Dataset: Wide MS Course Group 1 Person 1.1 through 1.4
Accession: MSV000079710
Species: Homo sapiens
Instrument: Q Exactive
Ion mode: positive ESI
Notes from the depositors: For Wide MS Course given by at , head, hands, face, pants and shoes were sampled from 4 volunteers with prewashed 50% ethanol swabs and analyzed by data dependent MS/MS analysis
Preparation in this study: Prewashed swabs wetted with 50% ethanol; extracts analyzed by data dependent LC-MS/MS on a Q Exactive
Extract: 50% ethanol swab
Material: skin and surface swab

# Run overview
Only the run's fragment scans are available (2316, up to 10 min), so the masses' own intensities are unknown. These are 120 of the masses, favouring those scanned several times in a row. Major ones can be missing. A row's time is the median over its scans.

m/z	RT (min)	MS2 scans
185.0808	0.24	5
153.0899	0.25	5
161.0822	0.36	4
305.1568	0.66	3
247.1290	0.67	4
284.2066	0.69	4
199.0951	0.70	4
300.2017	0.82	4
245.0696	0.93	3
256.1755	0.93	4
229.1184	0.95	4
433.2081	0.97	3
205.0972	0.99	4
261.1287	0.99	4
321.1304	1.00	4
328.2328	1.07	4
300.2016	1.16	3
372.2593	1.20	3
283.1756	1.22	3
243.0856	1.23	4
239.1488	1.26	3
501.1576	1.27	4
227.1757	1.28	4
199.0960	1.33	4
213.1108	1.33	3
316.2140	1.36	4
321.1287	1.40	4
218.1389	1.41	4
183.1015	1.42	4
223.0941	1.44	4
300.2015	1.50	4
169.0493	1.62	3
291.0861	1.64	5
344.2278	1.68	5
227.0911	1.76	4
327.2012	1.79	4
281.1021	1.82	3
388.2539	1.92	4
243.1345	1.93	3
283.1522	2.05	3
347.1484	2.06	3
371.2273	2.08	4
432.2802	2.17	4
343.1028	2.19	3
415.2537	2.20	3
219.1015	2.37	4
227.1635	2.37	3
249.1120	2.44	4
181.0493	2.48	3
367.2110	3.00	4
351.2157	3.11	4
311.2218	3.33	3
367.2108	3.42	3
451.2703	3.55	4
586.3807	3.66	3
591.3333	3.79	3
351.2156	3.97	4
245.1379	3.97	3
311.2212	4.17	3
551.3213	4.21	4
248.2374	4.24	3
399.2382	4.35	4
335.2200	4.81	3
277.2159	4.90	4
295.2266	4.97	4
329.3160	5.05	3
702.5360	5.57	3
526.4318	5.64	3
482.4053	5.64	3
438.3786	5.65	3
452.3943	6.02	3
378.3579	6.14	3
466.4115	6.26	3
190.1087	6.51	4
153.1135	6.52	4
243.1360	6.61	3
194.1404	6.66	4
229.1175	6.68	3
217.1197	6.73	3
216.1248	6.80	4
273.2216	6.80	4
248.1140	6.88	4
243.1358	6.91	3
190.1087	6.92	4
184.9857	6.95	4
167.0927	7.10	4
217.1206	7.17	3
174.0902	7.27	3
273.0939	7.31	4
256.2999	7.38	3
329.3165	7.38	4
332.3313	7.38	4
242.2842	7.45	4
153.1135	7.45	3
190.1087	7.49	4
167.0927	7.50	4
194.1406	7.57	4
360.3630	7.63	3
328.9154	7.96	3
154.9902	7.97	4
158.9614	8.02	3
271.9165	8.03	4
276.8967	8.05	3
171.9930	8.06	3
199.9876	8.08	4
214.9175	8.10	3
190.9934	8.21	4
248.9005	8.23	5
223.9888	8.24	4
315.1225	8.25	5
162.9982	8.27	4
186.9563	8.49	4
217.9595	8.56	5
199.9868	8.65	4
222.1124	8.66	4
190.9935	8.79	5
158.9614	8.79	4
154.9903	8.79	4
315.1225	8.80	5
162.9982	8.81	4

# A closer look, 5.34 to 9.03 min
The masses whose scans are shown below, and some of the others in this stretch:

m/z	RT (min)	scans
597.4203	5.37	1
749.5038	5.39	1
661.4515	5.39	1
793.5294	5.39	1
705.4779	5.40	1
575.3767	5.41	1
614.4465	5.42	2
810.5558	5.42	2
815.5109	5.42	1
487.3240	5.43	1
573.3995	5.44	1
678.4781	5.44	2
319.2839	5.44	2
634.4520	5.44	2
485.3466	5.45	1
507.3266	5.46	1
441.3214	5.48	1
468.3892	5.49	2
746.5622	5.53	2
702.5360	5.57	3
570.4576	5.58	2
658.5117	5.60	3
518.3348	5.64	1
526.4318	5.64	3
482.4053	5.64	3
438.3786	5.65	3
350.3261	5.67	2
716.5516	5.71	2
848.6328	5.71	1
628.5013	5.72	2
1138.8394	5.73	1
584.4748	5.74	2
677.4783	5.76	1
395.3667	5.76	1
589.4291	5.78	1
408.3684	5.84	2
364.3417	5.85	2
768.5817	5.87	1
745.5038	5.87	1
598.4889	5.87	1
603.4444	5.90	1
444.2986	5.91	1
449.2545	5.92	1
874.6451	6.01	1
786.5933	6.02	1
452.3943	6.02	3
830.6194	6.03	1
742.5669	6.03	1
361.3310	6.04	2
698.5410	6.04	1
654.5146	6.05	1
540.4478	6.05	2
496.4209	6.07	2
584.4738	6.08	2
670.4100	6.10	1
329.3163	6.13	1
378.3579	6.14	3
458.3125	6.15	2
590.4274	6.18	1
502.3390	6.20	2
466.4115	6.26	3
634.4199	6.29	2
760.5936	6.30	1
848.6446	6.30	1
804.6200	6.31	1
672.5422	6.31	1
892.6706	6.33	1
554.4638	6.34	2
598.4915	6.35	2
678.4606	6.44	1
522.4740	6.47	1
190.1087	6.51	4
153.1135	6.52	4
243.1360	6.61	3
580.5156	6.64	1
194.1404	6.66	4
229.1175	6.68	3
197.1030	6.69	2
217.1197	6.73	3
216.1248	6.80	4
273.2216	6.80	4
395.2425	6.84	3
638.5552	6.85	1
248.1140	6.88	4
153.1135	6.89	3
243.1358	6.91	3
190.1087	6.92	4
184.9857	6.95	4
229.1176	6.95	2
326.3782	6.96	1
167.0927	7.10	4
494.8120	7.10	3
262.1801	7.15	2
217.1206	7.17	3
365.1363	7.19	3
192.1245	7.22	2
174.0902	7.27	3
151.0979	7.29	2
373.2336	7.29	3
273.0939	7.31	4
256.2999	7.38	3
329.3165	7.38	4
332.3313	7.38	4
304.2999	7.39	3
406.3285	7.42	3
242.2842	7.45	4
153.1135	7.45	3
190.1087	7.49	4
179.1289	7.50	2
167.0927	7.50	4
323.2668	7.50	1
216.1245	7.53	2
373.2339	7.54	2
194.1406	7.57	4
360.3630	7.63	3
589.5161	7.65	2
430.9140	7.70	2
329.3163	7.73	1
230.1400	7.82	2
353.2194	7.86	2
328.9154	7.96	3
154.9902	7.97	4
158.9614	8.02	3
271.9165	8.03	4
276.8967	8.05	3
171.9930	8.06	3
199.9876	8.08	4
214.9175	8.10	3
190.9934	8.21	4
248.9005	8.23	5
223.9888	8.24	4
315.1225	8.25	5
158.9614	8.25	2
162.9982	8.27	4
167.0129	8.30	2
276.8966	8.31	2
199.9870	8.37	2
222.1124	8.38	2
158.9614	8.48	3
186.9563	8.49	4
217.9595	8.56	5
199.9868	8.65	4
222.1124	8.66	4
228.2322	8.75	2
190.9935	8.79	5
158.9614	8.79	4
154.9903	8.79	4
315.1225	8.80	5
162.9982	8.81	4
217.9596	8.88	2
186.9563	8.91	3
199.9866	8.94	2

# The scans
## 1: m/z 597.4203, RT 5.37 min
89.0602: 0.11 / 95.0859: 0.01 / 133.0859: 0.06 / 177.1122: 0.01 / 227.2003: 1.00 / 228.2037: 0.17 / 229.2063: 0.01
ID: Likely CCCCCCCCCCCC(=O)OCCOCCOCCOCCOCCOCCOCCOCCOCCO or a close isomer (C30H60O11, [M+H]+). Estimated probability 0.70. Likely class: Fatty Acyls.

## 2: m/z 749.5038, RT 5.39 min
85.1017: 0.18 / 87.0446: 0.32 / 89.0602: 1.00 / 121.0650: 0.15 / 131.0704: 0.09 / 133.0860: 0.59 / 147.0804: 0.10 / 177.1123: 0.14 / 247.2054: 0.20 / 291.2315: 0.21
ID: Fragments: 291.2315 C19H31O2+, 89.0602 C4H9O2+, 87.0446 C4H7O2+. Tentatively CCCCCCCCCc1ccc(OCCOCCOCCOCCOCCOCCOCCOCCOCCOCCOCCOCCO)cc1 or a related isomer (C39H72O13, [M+H]+). Estimated probability 0.52. Likely class: Phenol ethers.
Chance of each structure for C39H72O13 [M+H]+:
- CCCCCCCCCc1ccc(OCCOCCOCCOCCOCCOCCOCCOCCOCCOCCOCCOCCO)cc1 (0.38)
- something else (0.62)

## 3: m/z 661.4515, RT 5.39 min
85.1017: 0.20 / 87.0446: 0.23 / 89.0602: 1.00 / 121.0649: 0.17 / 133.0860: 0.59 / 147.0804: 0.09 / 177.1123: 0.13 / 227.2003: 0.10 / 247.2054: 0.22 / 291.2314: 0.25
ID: Assigned product ions: 291.2314 C19H31O2+, 89.0602 C4H9O2+, 87.0446 C4H7O2+. Tentatively CCCCCCCCCc1ccc(OCCOCCOCCOCCOCCOCCOCCOCCOCCOCCO)cc1 or a related isomer (C35H64O11, [M+H]+). Estimated probability 0.52. Likely class: Phenol ethers.
Chance of each structure for C35H64O11 [M+H]+:
- CCCCCCCCCc1ccc(OCCOCCOCCOCCOCCOCCOCCOCCOCCOCCO)cc1 (0.28)
- CC(C)C(C)CC(C)(C)c1ccc(OCCOCCOCCOCCOCCOCCOCCOCCOCCOCCO)cc1 (0.07)
- CCCCCCC(C)(C)c1ccc(OCCOCCOCCOCCOCCOCCOCCOCCOCCOCCO)cc1 (0.03)
- CCC(C)CCC(CC)c1ccc(OCCOCCOCCOCCOCCOCCOCCOCCOCCOCCO)cc1 (0.03)
- CC(C)CCCCCCc1ccc(OCCOCCOCCOCCOCCOCCOCCOCCOCCOCCO)cc1 (0.03)
- something else (0.56)

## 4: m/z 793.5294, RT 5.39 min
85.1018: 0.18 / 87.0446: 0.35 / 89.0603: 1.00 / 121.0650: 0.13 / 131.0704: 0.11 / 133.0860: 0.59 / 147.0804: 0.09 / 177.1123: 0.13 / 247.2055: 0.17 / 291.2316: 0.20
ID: Fragments: 291.2316 C19H31O2+, 89.0603 C4H9O2+, 87.0446 C4H7O2+. Tentatively CCCCCCCCCc1ccc(OCCOCCOCCOCCOCCOCCOCCOCCOCCOCCOCCOCCOCCO)cc1 or a related isomer (C41H76O14, [M+H]+). Estimated probability 0.52. Likely class: Phenol ethers.
Chance of each structure for C41H76O14 [M+H]+:
- CCCCCCCCCc1ccc(OCCOCCOCCOCCOCCOCCOCCOCCOCCOCCOCCOCCOCCO)cc1 (0.31)
- CCC(C)CCC(CC)c1ccc(OCCOCCOCCOCCOCCOCCOCCOCCOCCOCCOCCOCCOCCO)cc1 (0.05)
- CCCCCCC(C)(C)c1ccc(OCCOCCOCCOCCOCCOCCOCCOCCOCCOCCOCCOCCOCCO)cc1 (0.03)
- something else (0.61)

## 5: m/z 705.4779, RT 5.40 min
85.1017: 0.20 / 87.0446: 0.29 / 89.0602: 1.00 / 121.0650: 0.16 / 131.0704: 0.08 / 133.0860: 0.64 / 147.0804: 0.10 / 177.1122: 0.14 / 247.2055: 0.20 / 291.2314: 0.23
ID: Fragments: 291.2314 C19H31O2+, 89.0602 C4H9O2+, 87.0446 C4H7O2+. Tentatively CCCCCCCCCc1ccc(OCCOCCOCCOCCOCCOCCOCCOCCOCCOCCOCCO)cc1 or a related isomer (C37H68O12, [M+H]+). Estimated probability 0.52.
Chance of each structure for C37H68O12 [M+H]+:
- CCCCCCCCCc1ccc(OCCOCCOCCOCCOCCOCCOCCOCCOCCOCCOCCO)cc1 (0.38)
- CCCCCCC(C)(C)c1ccc(OCCOCCOCCOCCOCCOCCOCCOCCOCCOCCOCCO)cc1 (0.04)
- CCC(C)CCC(CC)c1ccc(OCCOCCOCCOCCOCCOCCOCCOCCOCCOCCOCCO)cc1 (0.03)
- something else (0.55)

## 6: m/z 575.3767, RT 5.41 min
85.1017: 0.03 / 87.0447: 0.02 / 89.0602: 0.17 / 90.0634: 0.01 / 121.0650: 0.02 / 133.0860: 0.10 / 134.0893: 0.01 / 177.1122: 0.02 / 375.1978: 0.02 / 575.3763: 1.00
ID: Likely CCCCCCCCCCCC(=O)OCCOCCOCCOCCOCCOCCOCCOCCO or a close isomer (C28H56O10, [M+Na]+). Estimated probability 0.70. Likely class: Fatty Acyls. Another ion of the same compound would help confirm this.

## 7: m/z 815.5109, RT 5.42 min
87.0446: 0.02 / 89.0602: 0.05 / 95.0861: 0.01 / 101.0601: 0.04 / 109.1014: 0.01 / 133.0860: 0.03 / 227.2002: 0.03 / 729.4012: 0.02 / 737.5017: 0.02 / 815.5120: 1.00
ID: Appears at about the same time as scan 4, and the two masses fit one molecule, C41H76O14, as [M+H]+ there and [M+Na]+ here. Tentatively CCCCCCCCCc1ccc(OCCOCCOCCOCCOCCOCCOCCOCCOCCOCCOCCOCCOCCO)cc1 or a related isomer (C41H76O14, [M+Na]+). Another ion of the same compound would help confirm this. Estimated probability 0.51.

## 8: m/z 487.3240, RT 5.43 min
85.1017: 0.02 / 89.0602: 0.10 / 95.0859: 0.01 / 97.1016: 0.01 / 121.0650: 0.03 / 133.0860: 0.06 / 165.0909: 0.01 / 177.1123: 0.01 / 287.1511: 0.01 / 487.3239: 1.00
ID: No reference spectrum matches. Formula candidates: C24H48NaO8+ 0.14; C26H47O8+ 0.14. Low-mass fragments fit 121.0650 C8H9O+, 97.1016 C7H13+, 95.0859 C7H11+, 89.0602 C4H9O2+, 85.1017 C6H13+. Possible markers: 89.0602 (polyethylene glycol unit).

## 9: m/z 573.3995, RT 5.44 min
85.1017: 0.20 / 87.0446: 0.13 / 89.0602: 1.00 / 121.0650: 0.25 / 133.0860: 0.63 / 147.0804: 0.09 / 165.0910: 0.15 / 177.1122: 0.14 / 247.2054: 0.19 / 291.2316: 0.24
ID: Fragment formulas: 291.2316 C19H31O2+, 247.2054 C17H27O+, 165.0910 C10H13O2+, 121.0650 C8H9O+, 87.0446 C4H7O2+, 85.1017 C6H13+. Tentatively CCCCCCCCCc1ccc(OCCOCCOCCOCCOCCOCCOCCOCCO)cc1 or a related isomer (C31H56O9, [M+H]+). Estimated probability 0.52. Likely class: Phenol ethers.
Chance of each structure for C31H56O9 [M+H]+:
- CCCCCCCCCc1ccc(OCCOCCOCCOCCOCCOCCOCCOCCO)cc1 (0.25)
- CCCCCCC(C)(C)c1ccc(OCCOCCOCCOCCOCCOCCOCCOCCO)cc1 (0.06)
- CCC(C)CCC(CC)c1ccc(OCCOCCOCCOCCOCCOCCOCCOCCO)cc1 (0.03)
- something else (0.66)

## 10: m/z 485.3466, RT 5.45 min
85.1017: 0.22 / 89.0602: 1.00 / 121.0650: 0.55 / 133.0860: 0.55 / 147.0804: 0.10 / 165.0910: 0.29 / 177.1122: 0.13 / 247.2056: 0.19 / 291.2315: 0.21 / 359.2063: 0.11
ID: Assigned ions: 165.0910 C10H13O2+, 121.0650 C8H9O+. Tentatively CCCCCCCCCc1ccc(OCCOCCOCCOCCOCCOCCO)cc1 or a related isomer (C27H48O7, [M+H]+). Estimated probability 0.51.
Chance of each structure for C27H48O7 [M+H]+:
- CCCCCCCCCc1ccc(OCCOCCOCCOCCOCCOCCO)cc1 (0.12)
- CCCCCCC(C)(C)c1ccc(OCCOCCOCCOCCOCCOCCO)cc1 (0.12)
- something else (0.76)

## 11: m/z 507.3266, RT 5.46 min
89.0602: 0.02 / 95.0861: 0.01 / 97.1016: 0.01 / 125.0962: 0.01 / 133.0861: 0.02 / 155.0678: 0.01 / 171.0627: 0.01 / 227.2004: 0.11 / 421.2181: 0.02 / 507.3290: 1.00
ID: Appears at about the same time as scan 10, and together they fit one molecule, C27H48O7, as [M+H]+ there and [M+Na]+ here. The ion is then C27H48NaO7+.

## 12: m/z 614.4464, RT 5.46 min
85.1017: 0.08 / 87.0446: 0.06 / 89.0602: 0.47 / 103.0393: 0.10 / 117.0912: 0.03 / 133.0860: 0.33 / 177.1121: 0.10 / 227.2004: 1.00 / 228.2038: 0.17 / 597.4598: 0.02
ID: Appears at about the same time as scan 1, and together they fit one molecule, C30H60O11, as [M+H]+ there and [M+NH4]+ here. Tentatively CCCCCCCCCCCC(=O)OCCOCCOCCOCCOCCOCCOCCOCCOCCO or a related isomer (C30H60O11, [M+NH4]+). Estimated probability 0.69. Likely class: Fatty Acyls.

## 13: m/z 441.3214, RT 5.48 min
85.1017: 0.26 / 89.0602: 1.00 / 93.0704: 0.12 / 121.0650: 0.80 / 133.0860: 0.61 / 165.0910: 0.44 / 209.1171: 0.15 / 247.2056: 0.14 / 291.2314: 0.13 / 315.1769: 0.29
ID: C25H45O6+; most likely C25H44O6 as [M+H]+. No structure assigned. Estimated probability 0.99.
Chance of each structure for C25H44O6 [M+H]+:
- CCCCCCC(C)(C)c1ccc(OCCOCCOCCOCCOCCO)cc1 (0.23)
- CCCCCCCCCc1ccc(OCCOCCOCCOCCOCCO)cc1 (0.22)
- something else (0.55)

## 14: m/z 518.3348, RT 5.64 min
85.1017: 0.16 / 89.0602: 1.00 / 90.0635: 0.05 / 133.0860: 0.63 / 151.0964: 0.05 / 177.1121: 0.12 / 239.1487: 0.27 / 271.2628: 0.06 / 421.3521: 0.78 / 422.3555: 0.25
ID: Tentatively CCCCCCCCCCCCCOCCOCCOCCOCCOCCOS(=O)(=O)O or a related isomer (C23H48O9S, [M+NH4]+). Estimated probability 0.70. Likely class: Organic sulfuric acids and derivatives.

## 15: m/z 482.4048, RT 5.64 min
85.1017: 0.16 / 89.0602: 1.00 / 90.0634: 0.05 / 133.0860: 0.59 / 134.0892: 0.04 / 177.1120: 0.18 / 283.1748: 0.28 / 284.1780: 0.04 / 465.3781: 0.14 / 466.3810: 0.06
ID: C25H56NO7+; most likely C25H52O7 as [M+NH4]+. No structure assigned. Estimated probability 0.86. Likely class: Organooxygen compounds.
Chance of each structure for C25H52O7 [M+NH4]+:
- CCCCCCCCCCCCCOCCOCCOCCOCCOCCOCCO (0.27)
- CCCCCCCCCCCC(C)OCCOCCOCCOCCOCCOCCO (in silico) (0.08)
- something else (0.65)

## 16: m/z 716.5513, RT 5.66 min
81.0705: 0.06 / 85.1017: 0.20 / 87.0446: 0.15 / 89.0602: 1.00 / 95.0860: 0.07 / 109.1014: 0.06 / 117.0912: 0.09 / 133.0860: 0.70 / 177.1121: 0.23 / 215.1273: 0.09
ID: Tentatively CCCCCCCCCCCCCCOCCOCCOCCOCCOCCOCCOCCOCCOCCOCCOCCO or a related isomer (C36H74O12, [M+NH4]+). Estimated probability 0.66.

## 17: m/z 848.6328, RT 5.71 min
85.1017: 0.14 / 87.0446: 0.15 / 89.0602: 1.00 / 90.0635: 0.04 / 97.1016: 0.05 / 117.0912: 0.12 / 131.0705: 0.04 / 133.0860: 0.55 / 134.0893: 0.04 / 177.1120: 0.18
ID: C42H90NO15+; most likely C42H86O15 as [M+NH4]+. No structure assigned. Estimated probability 0.78. Likely class: Organooxygen compounds.
Chance of each structure for C42H86O15 [M+NH4]+:
- CCCCCCCCCCCCCCOCCOCCOCCOCCOCCOCCOCCOCCOCCOCCOCCOCCOCCOCCO (0.47)
- something else (0.53)

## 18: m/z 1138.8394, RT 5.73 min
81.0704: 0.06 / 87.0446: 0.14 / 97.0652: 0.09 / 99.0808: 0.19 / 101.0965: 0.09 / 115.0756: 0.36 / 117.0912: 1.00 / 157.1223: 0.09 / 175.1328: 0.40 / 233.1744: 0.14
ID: Assigned ions: 233.1744 C12H25O4+, 175.1328 C9H19O3+, 117.0912 C6H13O2+, 115.0756 C6H11O2+, 99.0808 C6H11O+, 87.0446 C4H7O2+. Tentatively CC(O)COC(C)COC(C)COC(C)COC(C)COC(C)COC(C)COC(C)COC(C)COC(C)COC(C)COC(C)COC(C)COC(C)COC(C)COC(C)COC(C)COC(C)COC(C)CO (C57H116O20, [M+NH4]+). Estimated probability 0.62.
Chance of each structure for C57H116O20 [M+NH4]+:
- CC(O)COC(C)COC(C)COC(C)COC(C)COC(C)COC(C)COC(C)COC(C)COC(C)COC(C)COC(C)COC(C)COC(C)COC(C)COC(C)COC(C)COC(C)COC(C)CO (0.62)
- something else (0.38)

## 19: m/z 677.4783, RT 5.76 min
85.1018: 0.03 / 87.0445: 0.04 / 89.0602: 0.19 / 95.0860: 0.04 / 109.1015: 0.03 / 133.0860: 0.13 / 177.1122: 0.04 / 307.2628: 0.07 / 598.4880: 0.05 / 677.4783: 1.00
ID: Ion formula probably C34H70NaO11+. Another ion of the same compound would help confirm this. Estimated probability 0.65.

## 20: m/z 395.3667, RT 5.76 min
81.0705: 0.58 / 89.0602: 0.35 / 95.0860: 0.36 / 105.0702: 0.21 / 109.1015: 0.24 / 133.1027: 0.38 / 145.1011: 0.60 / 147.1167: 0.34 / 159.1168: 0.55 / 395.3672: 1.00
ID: Ion formula probably C29H47+. Estimated probability 0.88.
Chance of each structure:
- Ikshusterol, CCC(CCC(C)C1CCC2C3C(O)C=C4CC(O)CCC4(C)C3CCC12C)C(C)C as [M+H-2H2O]+ (0.19)
- Stigmast-4-ene-3,6-diol, CCC(CCC(C)C1CCC2C3CC(O)C4=CC(O)CCC4(C)C3CCC12C)C(C)C as [M+H-2H2O]+ (0.04)
- CCC(CCC(C)C1CCC2C3C=CC4=CC=CCC4(C)C3CCC12C)C(C)C as [M+H]+ (0.04)
- something else (0.73)

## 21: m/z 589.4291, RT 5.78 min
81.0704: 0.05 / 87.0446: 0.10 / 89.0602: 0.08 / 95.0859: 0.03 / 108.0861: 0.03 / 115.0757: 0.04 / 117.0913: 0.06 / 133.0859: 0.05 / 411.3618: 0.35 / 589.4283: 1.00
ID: Ion formula probably C30H62NaO9+. Another ion of the same compound would help confirm this. Estimated probability 0.69.

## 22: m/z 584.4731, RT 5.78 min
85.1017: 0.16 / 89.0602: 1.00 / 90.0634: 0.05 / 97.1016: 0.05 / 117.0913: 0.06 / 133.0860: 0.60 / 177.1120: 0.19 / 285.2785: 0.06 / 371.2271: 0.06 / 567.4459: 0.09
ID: Fragment formulas: 177.1120 C8H17O4+, 89.0602 C4H9O2+. Tentatively CCCCCCCCCCCCCCOCCOCCOCCOCCOCCOCCOCCOCCO or a related isomer (C30H62O9, [M+NH4]+). Estimated probability 0.65. Likely class: Organooxygen compounds.

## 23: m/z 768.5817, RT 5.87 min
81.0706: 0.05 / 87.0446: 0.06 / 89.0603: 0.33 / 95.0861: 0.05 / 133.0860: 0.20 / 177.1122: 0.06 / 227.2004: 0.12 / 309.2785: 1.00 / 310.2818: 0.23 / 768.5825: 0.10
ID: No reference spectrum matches. No formula scored well. Low-mass fragments fit 89.0603 C4H9O2+, 87.0446 C4H7O2+, 81.0706 C6H9+. Possible markers: 89.0603 (polyethylene glycol unit).

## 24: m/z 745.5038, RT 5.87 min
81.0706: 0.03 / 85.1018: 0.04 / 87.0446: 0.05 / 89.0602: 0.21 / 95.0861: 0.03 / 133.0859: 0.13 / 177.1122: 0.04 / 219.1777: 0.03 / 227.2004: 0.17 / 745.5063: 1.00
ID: C38H74NaO12+; most likely C38H74O12 as [M+Na]+. No structure assigned. Another ion of the same compound would help confirm this. Estimated probability 0.82.

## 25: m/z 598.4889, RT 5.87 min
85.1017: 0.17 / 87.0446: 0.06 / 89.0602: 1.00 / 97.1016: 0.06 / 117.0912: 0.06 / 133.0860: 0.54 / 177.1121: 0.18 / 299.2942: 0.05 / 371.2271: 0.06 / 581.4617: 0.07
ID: Fragments: 581.4617 C31H65O9+, 371.2271 C16H35O9+, 117.0912 C6H13O2+, 97.1016 C7H13+, 87.0446 C4H7O2+, 85.1017 C6H13+. Tentatively CCCCCCCCCCCCCCCOCCOCCOCCOCCOCCOCCOCCOCCO or a related isomer (C31H64O9, [M+NH4]+). Estimated probability 0.68. Likely class: Organooxygen compounds.

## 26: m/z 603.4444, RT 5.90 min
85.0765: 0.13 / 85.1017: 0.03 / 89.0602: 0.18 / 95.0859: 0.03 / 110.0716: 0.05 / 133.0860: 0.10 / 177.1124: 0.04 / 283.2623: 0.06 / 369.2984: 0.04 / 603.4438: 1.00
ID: Appears at about the same time as scan 25, and the two masses fit one molecule, C31H64O9, as [M+NH4]+ there and [M+Na]+ here. The ion is then C31H64NaO9+.

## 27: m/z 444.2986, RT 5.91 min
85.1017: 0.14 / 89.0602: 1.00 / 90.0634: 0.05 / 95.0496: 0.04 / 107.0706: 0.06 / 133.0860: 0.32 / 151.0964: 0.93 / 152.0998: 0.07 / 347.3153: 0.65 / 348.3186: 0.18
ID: Likely 2-[2-(2-tetradecoxyethoxy)ethoxy]ethyl hydrogen sulfate, CCCCCCCCCCCCCCOCCOCCOCCOS(=O)(=O)O or a close isomer (C20H42O7S, [M+NH4]+). Estimated probability 0.72. Likely class: Organic sulfuric acids and derivatives.

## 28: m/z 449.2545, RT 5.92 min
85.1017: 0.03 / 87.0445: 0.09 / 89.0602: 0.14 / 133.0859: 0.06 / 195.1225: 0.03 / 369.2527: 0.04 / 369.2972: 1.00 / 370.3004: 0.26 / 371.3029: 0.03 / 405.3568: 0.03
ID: Appears at about the same time as scan 27, and the two masses fit one molecule, C20H42O7S, as [M+NH4]+ there and [M+Na]+ here. Peaks explained: 369.2972 C20H42NaO4+, 89.0602 C4H9O2+, 87.0445 C4H7O2+. Likely 2-[2-(2-tetradecoxyethoxy)ethoxy]ethyl hydrogen sulfate, CCCCCCCCCCCCCCOCCOCCOCCOS(=O)(=O)O or a close isomer (C20H42O7S, [M+Na]+). Estimated probability 0.77. Likely class: Organic sulfuric acids and derivatives.

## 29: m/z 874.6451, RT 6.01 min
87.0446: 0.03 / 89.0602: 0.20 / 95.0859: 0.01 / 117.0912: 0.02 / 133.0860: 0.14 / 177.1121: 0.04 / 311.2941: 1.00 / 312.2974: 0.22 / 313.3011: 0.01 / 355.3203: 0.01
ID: C44H92NO15+; most likely C44H88O15 as [M+NH4]+. No structure assigned. Estimated probability 0.89.
Chance of each structure for C44H88O15 [M+NH4]+:
- CCCCCCCCCCCCCCCCCC(=O)OCCOCCOCCOCCOCCOCCOCCOCCOCCOCCOCCOCCOCCO (in silico) (0.22)
- something else (0.78)

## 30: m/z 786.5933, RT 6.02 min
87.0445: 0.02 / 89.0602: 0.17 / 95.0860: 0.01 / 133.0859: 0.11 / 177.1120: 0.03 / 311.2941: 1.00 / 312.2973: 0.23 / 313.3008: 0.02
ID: Tentatively CCCCCCCCCCCCCCCCCC(=O)OCCOCCOCCOCCOCCOCCOCCOCCOCCOCCOCCO or a related isomer (C40H80O13, [M+NH4]+). Estimated probability 0.68. Likely class: Fatty Acyls.

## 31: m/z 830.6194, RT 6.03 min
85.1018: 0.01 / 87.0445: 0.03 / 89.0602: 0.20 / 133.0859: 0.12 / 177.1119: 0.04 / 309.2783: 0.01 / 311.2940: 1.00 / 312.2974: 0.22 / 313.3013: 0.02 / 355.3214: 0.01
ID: Likely CCCCCCCCCCCCCCCCCC(=O)OCCOCCOCCOCCOCCOCCOCCOCCOCCOCCOCCOCCO or a close isomer (C42H84O14, [M+NH4]+). Estimated probability 0.73. Likely class: Fatty Acyls.

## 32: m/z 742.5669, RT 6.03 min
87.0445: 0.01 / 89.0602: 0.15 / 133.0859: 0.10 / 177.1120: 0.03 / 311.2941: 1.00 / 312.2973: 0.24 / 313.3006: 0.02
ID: Tentatively CCCCCCCCCCCCCCCCCC(=O)OCCOCCOCCOCCOCCOCCOCCOCCOCCOCCO or a related isomer (C38H76O12, [M+NH4]+). Estimated probability 0.69. Likely class: Fatty Acyls.

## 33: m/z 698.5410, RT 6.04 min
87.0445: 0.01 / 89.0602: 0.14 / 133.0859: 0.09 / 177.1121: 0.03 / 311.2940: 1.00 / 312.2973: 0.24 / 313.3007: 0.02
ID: Likely CCCCCCCCCCCCCCCCCC(=O)OCCOCCOCCOCCOCCOCCOCCOCCOCCO or a close isomer (C36H72O11, [M+NH4]+). Estimated probability 0.74.

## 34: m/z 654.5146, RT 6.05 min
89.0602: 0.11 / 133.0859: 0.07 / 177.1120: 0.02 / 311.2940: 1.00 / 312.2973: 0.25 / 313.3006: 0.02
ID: Likely CCCCCCCCCCCCCCCCCC(=O)OCCOCCOCCOCCOCCOCCOCCOCCO or a close isomer (C34H68O10, [M+NH4]+). Estimated probability 0.74.

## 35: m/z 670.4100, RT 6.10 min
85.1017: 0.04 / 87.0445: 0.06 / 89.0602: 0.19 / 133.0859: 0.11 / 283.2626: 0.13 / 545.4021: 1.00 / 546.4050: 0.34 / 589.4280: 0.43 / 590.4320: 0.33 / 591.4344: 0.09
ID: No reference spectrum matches. No formula scored well. Low-mass fragments fit 89.0602 C4H9O2+, 87.0445 C4H7O2+. Possible markers: 89.0602 (polyethylene glycol unit).

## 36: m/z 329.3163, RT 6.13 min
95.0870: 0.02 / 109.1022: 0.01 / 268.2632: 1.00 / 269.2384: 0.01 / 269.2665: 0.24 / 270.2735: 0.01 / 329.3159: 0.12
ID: Likely N,N-dimethyl-3-(tetradecanoylamino)propan-1-amine oxide, CCCCCCCCCCCCCC(=O)NCCC[N+](C)(C)[O-] or a close isomer (C19H40N2O2, [M+H]+). Estimated probability 0.72. Likely class: Fatty Acyls.

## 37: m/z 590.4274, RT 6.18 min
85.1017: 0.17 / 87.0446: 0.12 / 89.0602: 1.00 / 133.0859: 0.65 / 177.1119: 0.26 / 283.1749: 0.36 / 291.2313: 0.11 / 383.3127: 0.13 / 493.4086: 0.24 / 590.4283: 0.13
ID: C31H60NO9+; most likely C31H56O9 as [M+NH4]+. No structure assigned. Estimated probability 0.75.
Chance of each structure for C31H56O9 [M+NH4]+:
- CCCCCCCCCc1ccc(OCCOCCOCCOCCOCCOCCOCCOCCO)cc1 (0.48)
- something else (0.52)

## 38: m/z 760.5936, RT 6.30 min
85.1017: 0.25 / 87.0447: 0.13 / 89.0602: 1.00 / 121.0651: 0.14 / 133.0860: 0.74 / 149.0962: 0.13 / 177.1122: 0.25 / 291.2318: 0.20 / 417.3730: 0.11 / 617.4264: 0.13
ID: C42H82NO10+; most likely C42H78O10 as [M+NH4]+. No structure assigned. Estimated probability 0.90. Likely class: Phenol ethers.
Chance of each structure for C42H78O10 [M+NH4]+:
- CCCCCCCCCCCCCCCCCCc1ccc(OCCOCCOCCOCCOCCOCCOCCOCCOCCO)cc1 (0.12)
- CCCCCCCCCc1cccc(CCCCCCCCC)c1OCCOCCOCCOCCOCCOCCOCCOCCOCCO (0.07)
- CCCCCCCCCc1ccc(OCCOCCOCCOCCOCCOCCOCCOCCOCCO)c(CCCCCCCCC)c1 (0.06)
- something else (0.75)

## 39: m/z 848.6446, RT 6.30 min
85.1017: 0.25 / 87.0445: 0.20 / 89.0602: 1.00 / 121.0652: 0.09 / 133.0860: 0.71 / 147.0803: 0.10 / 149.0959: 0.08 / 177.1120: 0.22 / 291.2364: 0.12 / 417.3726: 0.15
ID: Tentatively CCCCCCCCCCCCCCCCCCc1ccc(OCCOCCOCCOCCOCCOCCOCCOCCOCCOCCOCCO)cc1 or a related isomer (C46H86O12, [M+NH4]+). Estimated probability 0.56.

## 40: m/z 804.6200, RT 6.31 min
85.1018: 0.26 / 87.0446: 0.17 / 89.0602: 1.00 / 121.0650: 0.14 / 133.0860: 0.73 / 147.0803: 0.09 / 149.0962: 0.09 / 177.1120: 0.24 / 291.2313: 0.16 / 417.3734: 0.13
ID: Tentatively CCCCCCCCCCCCCCCCCCc1ccc(OCCOCCOCCOCCOCCOCCOCCOCCOCCOCCO)cc1 or a related isomer (C44H82O11, [M+NH4]+). Estimated probability 0.51.
Chance of each structure for C44H82O11 [M+NH4]+:
- CCCCCCCCCCCCCCCCCCc1ccc(OCCOCCOCCOCCOCCOCCOCCOCCOCCOCCO)cc1 (0.32)
- something else (0.68)

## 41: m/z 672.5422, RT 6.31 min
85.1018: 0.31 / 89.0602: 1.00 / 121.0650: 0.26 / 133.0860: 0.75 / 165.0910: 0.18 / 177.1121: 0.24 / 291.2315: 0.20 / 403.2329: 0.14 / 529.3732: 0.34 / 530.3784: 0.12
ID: Fragments: 529.3732 C29H53O8+, 291.2315 C19H31O2+, 121.0650 C8H9O+, 85.1018 C6H13+. Tentatively CCCCCCCCCCCCCCCCCCc1ccc(OCCOCCOCCOCCOCCOCCOCCO)cc1 or a related isomer (C38H70O8, [M+NH4]+). Estimated probability 0.52.
Chance of each structure for C38H70O8 [M+NH4]+:
- CCCCCCCCCCCCCCCCCCc1ccc(OCCOCCOCCOCCOCCOCCOCCO)cc1 (0.23)
- CCCCCCCCCOCCOCCOCCOCCOCCOCCOCCOc1ccc(CCCCCCCCC)cc1 (in silico) (0.03)
- something else (0.74)

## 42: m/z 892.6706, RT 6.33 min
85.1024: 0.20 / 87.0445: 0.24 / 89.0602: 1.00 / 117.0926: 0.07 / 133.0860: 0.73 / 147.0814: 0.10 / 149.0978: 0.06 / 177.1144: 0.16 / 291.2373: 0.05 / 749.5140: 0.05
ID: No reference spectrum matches. No formula scored well. Low-mass fragments fit 89.0602 C4H9O2+, 87.0445 C4H7O2+. Possible markers: 89.0602 (polyethylene glycol unit).

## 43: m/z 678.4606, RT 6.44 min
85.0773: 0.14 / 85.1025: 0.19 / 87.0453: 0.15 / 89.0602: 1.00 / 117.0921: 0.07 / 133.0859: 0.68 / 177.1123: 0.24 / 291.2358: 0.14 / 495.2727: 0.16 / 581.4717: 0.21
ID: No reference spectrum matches. No formula scored well. Low-mass fragments fit 89.0602 C4H9O2+. Possible markers: 89.0602 (polyethylene glycol unit).

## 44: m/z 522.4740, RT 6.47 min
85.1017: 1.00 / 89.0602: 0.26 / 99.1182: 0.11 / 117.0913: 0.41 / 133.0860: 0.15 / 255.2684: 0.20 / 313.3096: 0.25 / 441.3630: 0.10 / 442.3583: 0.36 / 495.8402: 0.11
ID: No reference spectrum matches. No formula scored well. Low-mass fragments fit 117.0913 C6H13O2+, 89.0602 C4H9O2+, 85.1017 C6H13+. Possible markers: 89.0602 (polyethylene glycol unit).

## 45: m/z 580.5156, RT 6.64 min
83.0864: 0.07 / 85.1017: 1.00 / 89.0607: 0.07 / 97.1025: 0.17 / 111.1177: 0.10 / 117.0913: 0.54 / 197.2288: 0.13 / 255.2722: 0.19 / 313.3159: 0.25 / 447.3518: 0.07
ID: C32H70NO7+; most likely C32H66O7 as [M+NH4]+. No structure assigned. This scan alone may not settle the call. Estimated probability 0.74.
Chance of each structure for C32H66O7 [M+NH4]+:
- CCCCCCCCCCOCCOCCOCCOCCOCCOCCOCCCCCCCCCC (0.07)
- CCCCCCCCCCCCCCCCCCCCOCCOCCOCCOCCOCCOCCO (in silico) (0.07)
- something else (0.86)

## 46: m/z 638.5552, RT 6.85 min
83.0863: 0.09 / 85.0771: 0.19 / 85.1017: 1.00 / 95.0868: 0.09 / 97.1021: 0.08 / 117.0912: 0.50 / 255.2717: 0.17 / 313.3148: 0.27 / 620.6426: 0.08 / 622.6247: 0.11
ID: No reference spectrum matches. No formula scored well. Low-mass fragments fit 117.0912 C6H13O2+, 85.1017 C6H13+, 83.0863 C6H11+.

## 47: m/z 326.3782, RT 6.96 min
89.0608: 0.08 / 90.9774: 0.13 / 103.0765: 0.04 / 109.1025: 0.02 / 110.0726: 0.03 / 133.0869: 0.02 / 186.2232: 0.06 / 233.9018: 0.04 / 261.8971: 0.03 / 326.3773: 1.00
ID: Ion formula probably C22H48N+. This scan alone may not settle the call.

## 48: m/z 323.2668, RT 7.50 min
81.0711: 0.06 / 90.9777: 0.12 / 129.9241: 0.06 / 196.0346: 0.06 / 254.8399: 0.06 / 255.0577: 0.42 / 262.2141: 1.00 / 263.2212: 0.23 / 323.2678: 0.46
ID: Likely lauramidopropyl dimethylamine oxide, CCCCCCCCCCCC(=O)NCCC[N+](C)(C)[O-] or a close isomer (C17H36N2O2, [M+Na]+). Another ion of the same compound would help confirm this. Estimated probability 0.71.

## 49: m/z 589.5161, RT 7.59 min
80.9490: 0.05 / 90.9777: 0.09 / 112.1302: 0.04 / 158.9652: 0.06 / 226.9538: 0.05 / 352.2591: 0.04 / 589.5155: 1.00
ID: Reads as inorganic or metal-containing ion. Estimated probability 0.65.

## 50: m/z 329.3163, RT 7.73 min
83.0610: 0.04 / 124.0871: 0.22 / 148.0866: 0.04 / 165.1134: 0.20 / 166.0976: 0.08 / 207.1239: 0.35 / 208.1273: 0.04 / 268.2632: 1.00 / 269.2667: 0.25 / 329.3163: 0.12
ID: Tentatively N,N-dimethyl-3-(tetradecanoylamino)propan-1-amine oxide, CCCCCCCCCCCCCC(=O)NCCC[N+](C)(C)[O-] or a related isomer (C19H40N2O2, [M+H]+).

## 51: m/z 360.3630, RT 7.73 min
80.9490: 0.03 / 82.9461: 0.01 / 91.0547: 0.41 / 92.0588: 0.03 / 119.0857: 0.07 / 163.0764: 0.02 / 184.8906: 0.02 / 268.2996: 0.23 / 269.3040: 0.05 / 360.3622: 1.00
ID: Likely Cetalkonium, CCCCCCCCCCCCCCCC[N+](C)(C)Cc1ccccc1 or a close isomer (C25H46N, [M]+). Estimated probability 0.89. Likely class: Benzene and substituted derivatives. This scan alone may not settle the call.

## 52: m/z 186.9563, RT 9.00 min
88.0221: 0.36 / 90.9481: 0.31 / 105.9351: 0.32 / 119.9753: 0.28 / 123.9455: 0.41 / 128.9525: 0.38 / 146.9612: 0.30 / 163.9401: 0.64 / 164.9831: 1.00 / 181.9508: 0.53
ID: Reads as inorganic or metal-containing ion. Estimated probability 0.80.

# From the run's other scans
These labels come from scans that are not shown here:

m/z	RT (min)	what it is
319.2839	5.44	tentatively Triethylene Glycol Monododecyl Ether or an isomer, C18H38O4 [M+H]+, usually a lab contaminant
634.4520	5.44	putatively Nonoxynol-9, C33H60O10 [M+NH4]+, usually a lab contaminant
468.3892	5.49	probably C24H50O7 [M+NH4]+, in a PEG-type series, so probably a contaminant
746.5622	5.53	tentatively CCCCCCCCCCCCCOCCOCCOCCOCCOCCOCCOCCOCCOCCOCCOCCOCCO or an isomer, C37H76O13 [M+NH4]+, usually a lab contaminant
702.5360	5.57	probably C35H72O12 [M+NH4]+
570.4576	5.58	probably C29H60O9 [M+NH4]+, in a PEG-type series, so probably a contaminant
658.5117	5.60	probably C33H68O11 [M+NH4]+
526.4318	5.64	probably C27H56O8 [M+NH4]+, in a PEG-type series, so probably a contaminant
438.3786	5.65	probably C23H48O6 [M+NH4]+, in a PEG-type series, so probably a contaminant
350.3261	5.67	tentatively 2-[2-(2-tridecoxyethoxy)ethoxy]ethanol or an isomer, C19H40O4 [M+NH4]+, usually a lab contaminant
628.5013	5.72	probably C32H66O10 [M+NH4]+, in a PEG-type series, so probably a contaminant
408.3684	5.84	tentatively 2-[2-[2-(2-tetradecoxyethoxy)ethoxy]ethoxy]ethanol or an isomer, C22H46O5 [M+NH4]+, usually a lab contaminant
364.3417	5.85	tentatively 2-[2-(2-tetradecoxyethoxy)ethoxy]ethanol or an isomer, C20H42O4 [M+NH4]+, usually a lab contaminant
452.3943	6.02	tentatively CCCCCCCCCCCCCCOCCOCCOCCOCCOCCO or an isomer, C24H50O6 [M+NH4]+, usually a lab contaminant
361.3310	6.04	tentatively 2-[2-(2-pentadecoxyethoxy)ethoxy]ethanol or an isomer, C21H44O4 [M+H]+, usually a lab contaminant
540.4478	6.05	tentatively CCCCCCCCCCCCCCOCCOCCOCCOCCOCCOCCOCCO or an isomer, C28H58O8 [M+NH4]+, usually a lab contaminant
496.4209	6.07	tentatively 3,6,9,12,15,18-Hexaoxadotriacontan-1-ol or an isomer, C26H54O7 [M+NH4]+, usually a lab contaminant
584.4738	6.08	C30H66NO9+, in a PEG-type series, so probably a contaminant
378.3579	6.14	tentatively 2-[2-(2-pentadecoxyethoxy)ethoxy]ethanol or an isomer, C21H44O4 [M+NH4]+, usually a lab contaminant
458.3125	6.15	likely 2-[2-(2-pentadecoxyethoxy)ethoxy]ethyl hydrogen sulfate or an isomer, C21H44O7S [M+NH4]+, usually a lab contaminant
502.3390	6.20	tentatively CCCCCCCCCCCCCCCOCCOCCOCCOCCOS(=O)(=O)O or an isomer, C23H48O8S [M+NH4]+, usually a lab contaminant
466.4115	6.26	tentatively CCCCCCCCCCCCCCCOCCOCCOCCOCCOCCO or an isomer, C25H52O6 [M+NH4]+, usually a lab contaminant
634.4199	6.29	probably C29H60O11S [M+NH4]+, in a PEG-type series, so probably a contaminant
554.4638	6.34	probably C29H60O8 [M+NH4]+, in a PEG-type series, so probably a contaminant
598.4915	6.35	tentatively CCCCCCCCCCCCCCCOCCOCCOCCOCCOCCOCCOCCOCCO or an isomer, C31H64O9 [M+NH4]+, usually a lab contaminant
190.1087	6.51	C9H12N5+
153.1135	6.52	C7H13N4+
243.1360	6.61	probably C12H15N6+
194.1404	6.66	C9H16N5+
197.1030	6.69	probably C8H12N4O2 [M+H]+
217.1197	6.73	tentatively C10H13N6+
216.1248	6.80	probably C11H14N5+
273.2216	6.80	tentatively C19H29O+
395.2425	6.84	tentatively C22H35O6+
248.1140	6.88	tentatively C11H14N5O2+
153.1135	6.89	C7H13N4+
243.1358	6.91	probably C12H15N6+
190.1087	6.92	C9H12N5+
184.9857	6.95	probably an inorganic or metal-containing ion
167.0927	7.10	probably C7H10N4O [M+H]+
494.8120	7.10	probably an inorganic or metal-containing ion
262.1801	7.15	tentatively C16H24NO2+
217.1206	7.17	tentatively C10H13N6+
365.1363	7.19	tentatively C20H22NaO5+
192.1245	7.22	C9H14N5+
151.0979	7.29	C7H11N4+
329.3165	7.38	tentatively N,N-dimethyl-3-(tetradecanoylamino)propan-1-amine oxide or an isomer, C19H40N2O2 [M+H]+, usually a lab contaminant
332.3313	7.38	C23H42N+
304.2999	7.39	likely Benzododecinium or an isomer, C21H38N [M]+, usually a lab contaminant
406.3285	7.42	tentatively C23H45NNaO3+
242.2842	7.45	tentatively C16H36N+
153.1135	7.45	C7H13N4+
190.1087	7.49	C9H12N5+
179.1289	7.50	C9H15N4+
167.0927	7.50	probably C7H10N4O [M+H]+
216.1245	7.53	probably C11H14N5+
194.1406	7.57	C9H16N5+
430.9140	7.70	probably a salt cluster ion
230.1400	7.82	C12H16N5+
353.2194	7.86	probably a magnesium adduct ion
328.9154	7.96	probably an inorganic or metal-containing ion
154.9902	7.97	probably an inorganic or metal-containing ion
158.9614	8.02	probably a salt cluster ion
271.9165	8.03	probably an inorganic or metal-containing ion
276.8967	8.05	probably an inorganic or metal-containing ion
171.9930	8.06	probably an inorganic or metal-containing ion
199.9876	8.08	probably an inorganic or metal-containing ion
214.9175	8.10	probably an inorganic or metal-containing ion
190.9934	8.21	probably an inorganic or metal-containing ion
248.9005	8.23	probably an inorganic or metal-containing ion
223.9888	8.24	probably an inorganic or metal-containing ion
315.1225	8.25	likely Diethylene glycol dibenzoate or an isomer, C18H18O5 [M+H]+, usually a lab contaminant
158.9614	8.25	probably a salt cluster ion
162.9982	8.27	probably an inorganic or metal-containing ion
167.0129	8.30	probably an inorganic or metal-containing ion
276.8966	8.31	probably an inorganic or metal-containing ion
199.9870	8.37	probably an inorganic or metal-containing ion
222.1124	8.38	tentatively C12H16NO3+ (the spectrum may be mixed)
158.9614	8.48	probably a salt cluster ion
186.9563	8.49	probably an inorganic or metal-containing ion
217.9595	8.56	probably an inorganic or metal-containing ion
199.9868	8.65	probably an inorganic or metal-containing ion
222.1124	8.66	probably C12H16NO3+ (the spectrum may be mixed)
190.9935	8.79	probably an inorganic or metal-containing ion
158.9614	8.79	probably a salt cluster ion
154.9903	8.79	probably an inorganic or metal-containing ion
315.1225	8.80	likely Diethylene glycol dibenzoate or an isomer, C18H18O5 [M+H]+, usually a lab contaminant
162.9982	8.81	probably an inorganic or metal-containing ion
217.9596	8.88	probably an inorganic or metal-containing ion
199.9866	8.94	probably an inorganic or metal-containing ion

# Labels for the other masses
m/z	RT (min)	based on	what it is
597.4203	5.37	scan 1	likely CCCCCCCCCCCC(=O)OCCOCCOCCOCCOCCOCCOCCOCCOCCO or an isomer, C30H60O11 [M+H]+, usually a lab contaminant
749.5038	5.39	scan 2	tentatively CCCCCCCCCc1ccc(OCCOCCOCCOCCOCCOCCOCCOCCOCCOCCOCCOCCO)cc1 or an isomer, C39H72O13 [M+H]+, usually a lab contaminant
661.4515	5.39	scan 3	tentatively CCCCCCCCCc1ccc(OCCOCCOCCOCCOCCOCCOCCOCCOCCOCCO)cc1 or an isomer, C35H64O11 [M+H]+, usually a lab contaminant
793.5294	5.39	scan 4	tentatively CCCCCCCCCc1ccc(OCCOCCOCCOCCOCCOCCOCCOCCOCCOCCOCCOCCOCCO)cc1 or an isomer, C41H76O14 [M+H]+, usually a lab contaminant
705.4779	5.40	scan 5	tentatively CCCCCCCCCc1ccc(OCCOCCOCCOCCOCCOCCOCCOCCOCCOCCOCCO)cc1 or an isomer, C37H68O12 [M+H]+, usually a lab contaminant
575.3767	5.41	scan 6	likely CCCCCCCCCCCC(=O)OCCOCCOCCOCCOCCOCCOCCOCCO or an isomer, C28H56O10 [M+Na]+, usually a lab contaminant
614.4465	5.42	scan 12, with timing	probably [M+NH4]+ of the molecule that gives 597.4203 (likely CCCCCCCCCCCC(=O)OCCOCCOCCOCCOCCOCCOCCOCCOCCO or an isomer), usually a lab contaminant
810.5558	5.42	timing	probably [M+NH4]+ of the molecule that gives 793.5294 (C41H76O14), usually a lab contaminant
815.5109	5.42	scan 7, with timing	probably [M+Na]+ of the molecule that gives 793.5294 (C41H76O14), usually a lab contaminant
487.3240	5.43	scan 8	unassigned
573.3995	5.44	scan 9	tentatively CCCCCCCCCc1ccc(OCCOCCOCCOCCOCCOCCOCCOCCO)cc1 or an isomer, C31H56O9 [M+H]+, usually a lab contaminant
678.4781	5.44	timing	probably [M+NH4]+ of the molecule that gives 661.4515 (C35H64O11), usually a lab contaminant
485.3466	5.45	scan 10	tentatively CCCCCCCCCc1ccc(OCCOCCOCCOCCOCCOCCO)cc1 or an isomer, C27H48O7 [M+H]+, usually a lab contaminant
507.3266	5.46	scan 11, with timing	probably [M+Na]+ of the molecule that gives 485.3466 (tentatively CCCCCCCCCc1ccc(OCCOCCOCCOCCOCCOCCO)cc1 or an isomer), usually a lab contaminant
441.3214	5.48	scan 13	probably C25H44O6 [M+H]+, in a PEG-type series, so probably a contaminant
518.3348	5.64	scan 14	tentatively CCCCCCCCCCCCCOCCOCCOCCOCCOCCOS(=O)(=O)O or an isomer, C23H48O9S [M+NH4]+, usually a lab contaminant
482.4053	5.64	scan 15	probably C25H52O7 [M+NH4]+, in a PEG-type series, so probably a contaminant
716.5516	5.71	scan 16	tentatively CCCCCCCCCCCCCCOCCOCCOCCOCCOCCOCCOCCOCCOCCOCCOCCO or an isomer, C36H74O12 [M+NH4]+, usually a lab contaminant
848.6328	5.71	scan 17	probably C42H86O15 [M+NH4]+, in a PEG-type series, so probably a contaminant
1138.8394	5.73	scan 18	tentatively CC(O)COC(C)COC(C)COC(C)COC(C)COC(C)COC(C)COC(C)COC(C)COC(C)COC(C)COC(C)COC(C)COC(C)COC(C)COC(C)COC(C)COC(C)COC(C)CO, C57H116O20 [M+NH4]+, usually a lab contaminant
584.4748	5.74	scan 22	tentatively CCCCCCCCCCCCCCOCCOCCOCCOCCOCCOCCOCCOCCO or an isomer, C30H62O9 [M+NH4]+, usually a lab contaminant
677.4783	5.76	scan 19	tentatively C34H70NaO11+
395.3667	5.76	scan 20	tentatively C29H47+
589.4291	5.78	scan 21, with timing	probably [M+Na]+ of the molecule that gives 584.4748 (tentatively CCCCCCCCCCCCCCOCCOCCOCCOCCOCCOCCOCCOCCO or an isomer), usually a lab contaminant
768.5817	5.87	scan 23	unassigned
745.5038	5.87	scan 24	probably C38H74O12 [M+Na]+
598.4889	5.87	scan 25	tentatively CCCCCCCCCCCCCCCOCCOCCOCCOCCOCCOCCOCCOCCO or an isomer, C31H64O9 [M+NH4]+, usually a lab contaminant
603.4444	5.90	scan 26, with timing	probably [M+Na]+ of the molecule that gives 598.4889 (tentatively CCCCCCCCCCCCCCCOCCOCCOCCOCCOCCOCCOCCOCCO or an isomer), usually a lab contaminant
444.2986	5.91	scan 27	likely 2-[2-(2-tetradecoxyethoxy)ethoxy]ethyl hydrogen sulfate or an isomer, C20H42O7S [M+NH4]+, usually a lab contaminant
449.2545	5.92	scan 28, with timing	probably [M+Na]+ of the molecule that gives 444.2986 (C20H42O7S), usually a lab contaminant
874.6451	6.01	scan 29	probably C44H88O15 [M+NH4]+
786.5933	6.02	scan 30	tentatively CCCCCCCCCCCCCCCCCC(=O)OCCOCCOCCOCCOCCOCCOCCOCCOCCOCCOCCO or an isomer, C40H80O13 [M+NH4]+, usually a lab contaminant
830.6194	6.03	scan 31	likely CCCCCCCCCCCCCCCCCC(=O)OCCOCCOCCOCCOCCOCCOCCOCCOCCOCCOCCOCCO or an isomer, C42H84O14 [M+NH4]+, usually a lab contaminant
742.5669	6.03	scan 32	tentatively CCCCCCCCCCCCCCCCCC(=O)OCCOCCOCCOCCOCCOCCOCCOCCOCCOCCO or an isomer, C38H76O12 [M+NH4]+, usually a lab contaminant
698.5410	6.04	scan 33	likely CCCCCCCCCCCCCCCCCC(=O)OCCOCCOCCOCCOCCOCCOCCOCCOCCO or an isomer, C36H72O11 [M+NH4]+, usually a lab contaminant
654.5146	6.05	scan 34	likely CCCCCCCCCCCCCCCCCC(=O)OCCOCCOCCOCCOCCOCCOCCOCCO or an isomer, C34H68O10 [M+NH4]+, usually a lab contaminant
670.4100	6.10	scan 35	unassigned
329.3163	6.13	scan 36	likely N,N-dimethyl-3-(tetradecanoylamino)propan-1-amine oxide or an isomer, C19H40N2O2 [M+H]+, usually a lab contaminant
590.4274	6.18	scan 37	probably C31H56O9 [M+NH4]+
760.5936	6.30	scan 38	probably C42H78O10 [M+NH4]+
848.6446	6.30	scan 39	tentatively CCCCCCCCCCCCCCCCCCc1ccc(OCCOCCOCCOCCOCCOCCOCCOCCOCCOCCOCCO)cc1 or an isomer, C46H86O12 [M+NH4]+, usually a lab contaminant
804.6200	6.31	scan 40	tentatively CCCCCCCCCCCCCCCCCCc1ccc(OCCOCCOCCOCCOCCOCCOCCOCCOCCOCCO)cc1 or an isomer, C44H82O11 [M+NH4]+, usually a lab contaminant
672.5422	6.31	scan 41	tentatively CCCCCCCCCCCCCCCCCCc1ccc(OCCOCCOCCOCCOCCOCCOCCO)cc1 or an isomer, C38H70O8 [M+NH4]+, usually a lab contaminant
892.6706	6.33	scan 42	unassigned
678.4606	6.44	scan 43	unassigned
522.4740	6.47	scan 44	unassigned
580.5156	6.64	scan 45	probably C32H66O7 [M+NH4]+
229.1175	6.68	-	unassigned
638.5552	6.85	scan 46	unassigned
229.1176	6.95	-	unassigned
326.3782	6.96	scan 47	tentatively C22H48N+
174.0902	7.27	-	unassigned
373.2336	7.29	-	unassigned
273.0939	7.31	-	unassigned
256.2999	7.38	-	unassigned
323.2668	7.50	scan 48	likely lauramidopropyl dimethylamine oxide or an isomer, C17H36N2O2 [M+Na]+, usually a lab contaminant
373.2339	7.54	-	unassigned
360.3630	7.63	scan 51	likely Cetalkonium or an isomer, C25H46N [M]+, usually a lab contaminant
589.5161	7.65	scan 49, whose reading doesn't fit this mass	unassigned
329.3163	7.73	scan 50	tentatively N,N-dimethyl-3-(tetradecanoylamino)propan-1-amine oxide or an isomer, C19H40N2O2 [M+H]+, usually a lab contaminant
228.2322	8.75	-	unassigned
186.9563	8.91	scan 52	probably an inorganic or metal-containing ion

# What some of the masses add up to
- At 5.37 min, 2 masses probably come from one molecule, likely CCCCCCCCCCCC(=O)OCCOCCOCCOCCOCCOCCOCCOCCOCCO or an isomer (C30H60O11), usually a lab contaminant: 597.4203 [M+H]+ and 614.4465 [M+NH4]+.
- At 5.39 min, 2 masses probably come from one molecule, tentatively CCCCCCCCCc1ccc(OCCOCCOCCOCCOCCOCCOCCOCCOCCOCCO)cc1 or an isomer (C35H64O11), usually a lab contaminant: 661.4515 [M+H]+ and 678.4781 [M+NH4]+.
- At 5.39 min, 3 masses probably come from one molecule, tentatively CCCCCCCCCc1ccc(OCCOCCOCCOCCOCCOCCOCCOCCOCCOCCOCCOCCOCCO)cc1 or an isomer (C41H76O14), usually a lab contaminant: 793.5294 [M+H]+, 815.5109 [M+Na]+ and 810.5558 [M+NH4]+.
- At 5.45 min, 2 masses probably come from one molecule, tentatively CCCCCCCCCc1ccc(OCCOCCOCCOCCOCCOCCO)cc1 or an isomer (C27H48O7), usually a lab contaminant: 485.3466 [M+H]+ and 507.3266 [M+Na]+.
- At 5.74 min, 2 masses probably come from one molecule, tentatively CCCCCCCCCCCCCCOCCOCCOCCOCCOCCOCCOCCOCCO or an isomer (C30H62O9), usually a lab contaminant: 584.4748 [M+NH4]+ and 589.4291 [M+Na]+.
- At 5.87 min, 2 masses probably come from one molecule, tentatively CCCCCCCCCCCCCCCOCCOCCOCCOCCOCCOCCOCCOCCO or an isomer (C31H64O9), usually a lab contaminant: 598.4889 [M+NH4]+ and 603.4444 [M+Na]+.
- At 5.91 min, 2 masses probably come from one molecule, likely 2-[2-(2-tetradecoxyethoxy)ethoxy]ethyl hydrogen sulfate or an isomer (C20H42O7S), usually a lab contaminant: 444.2986 [M+NH4]+ and 449.2545 [M+Na]+.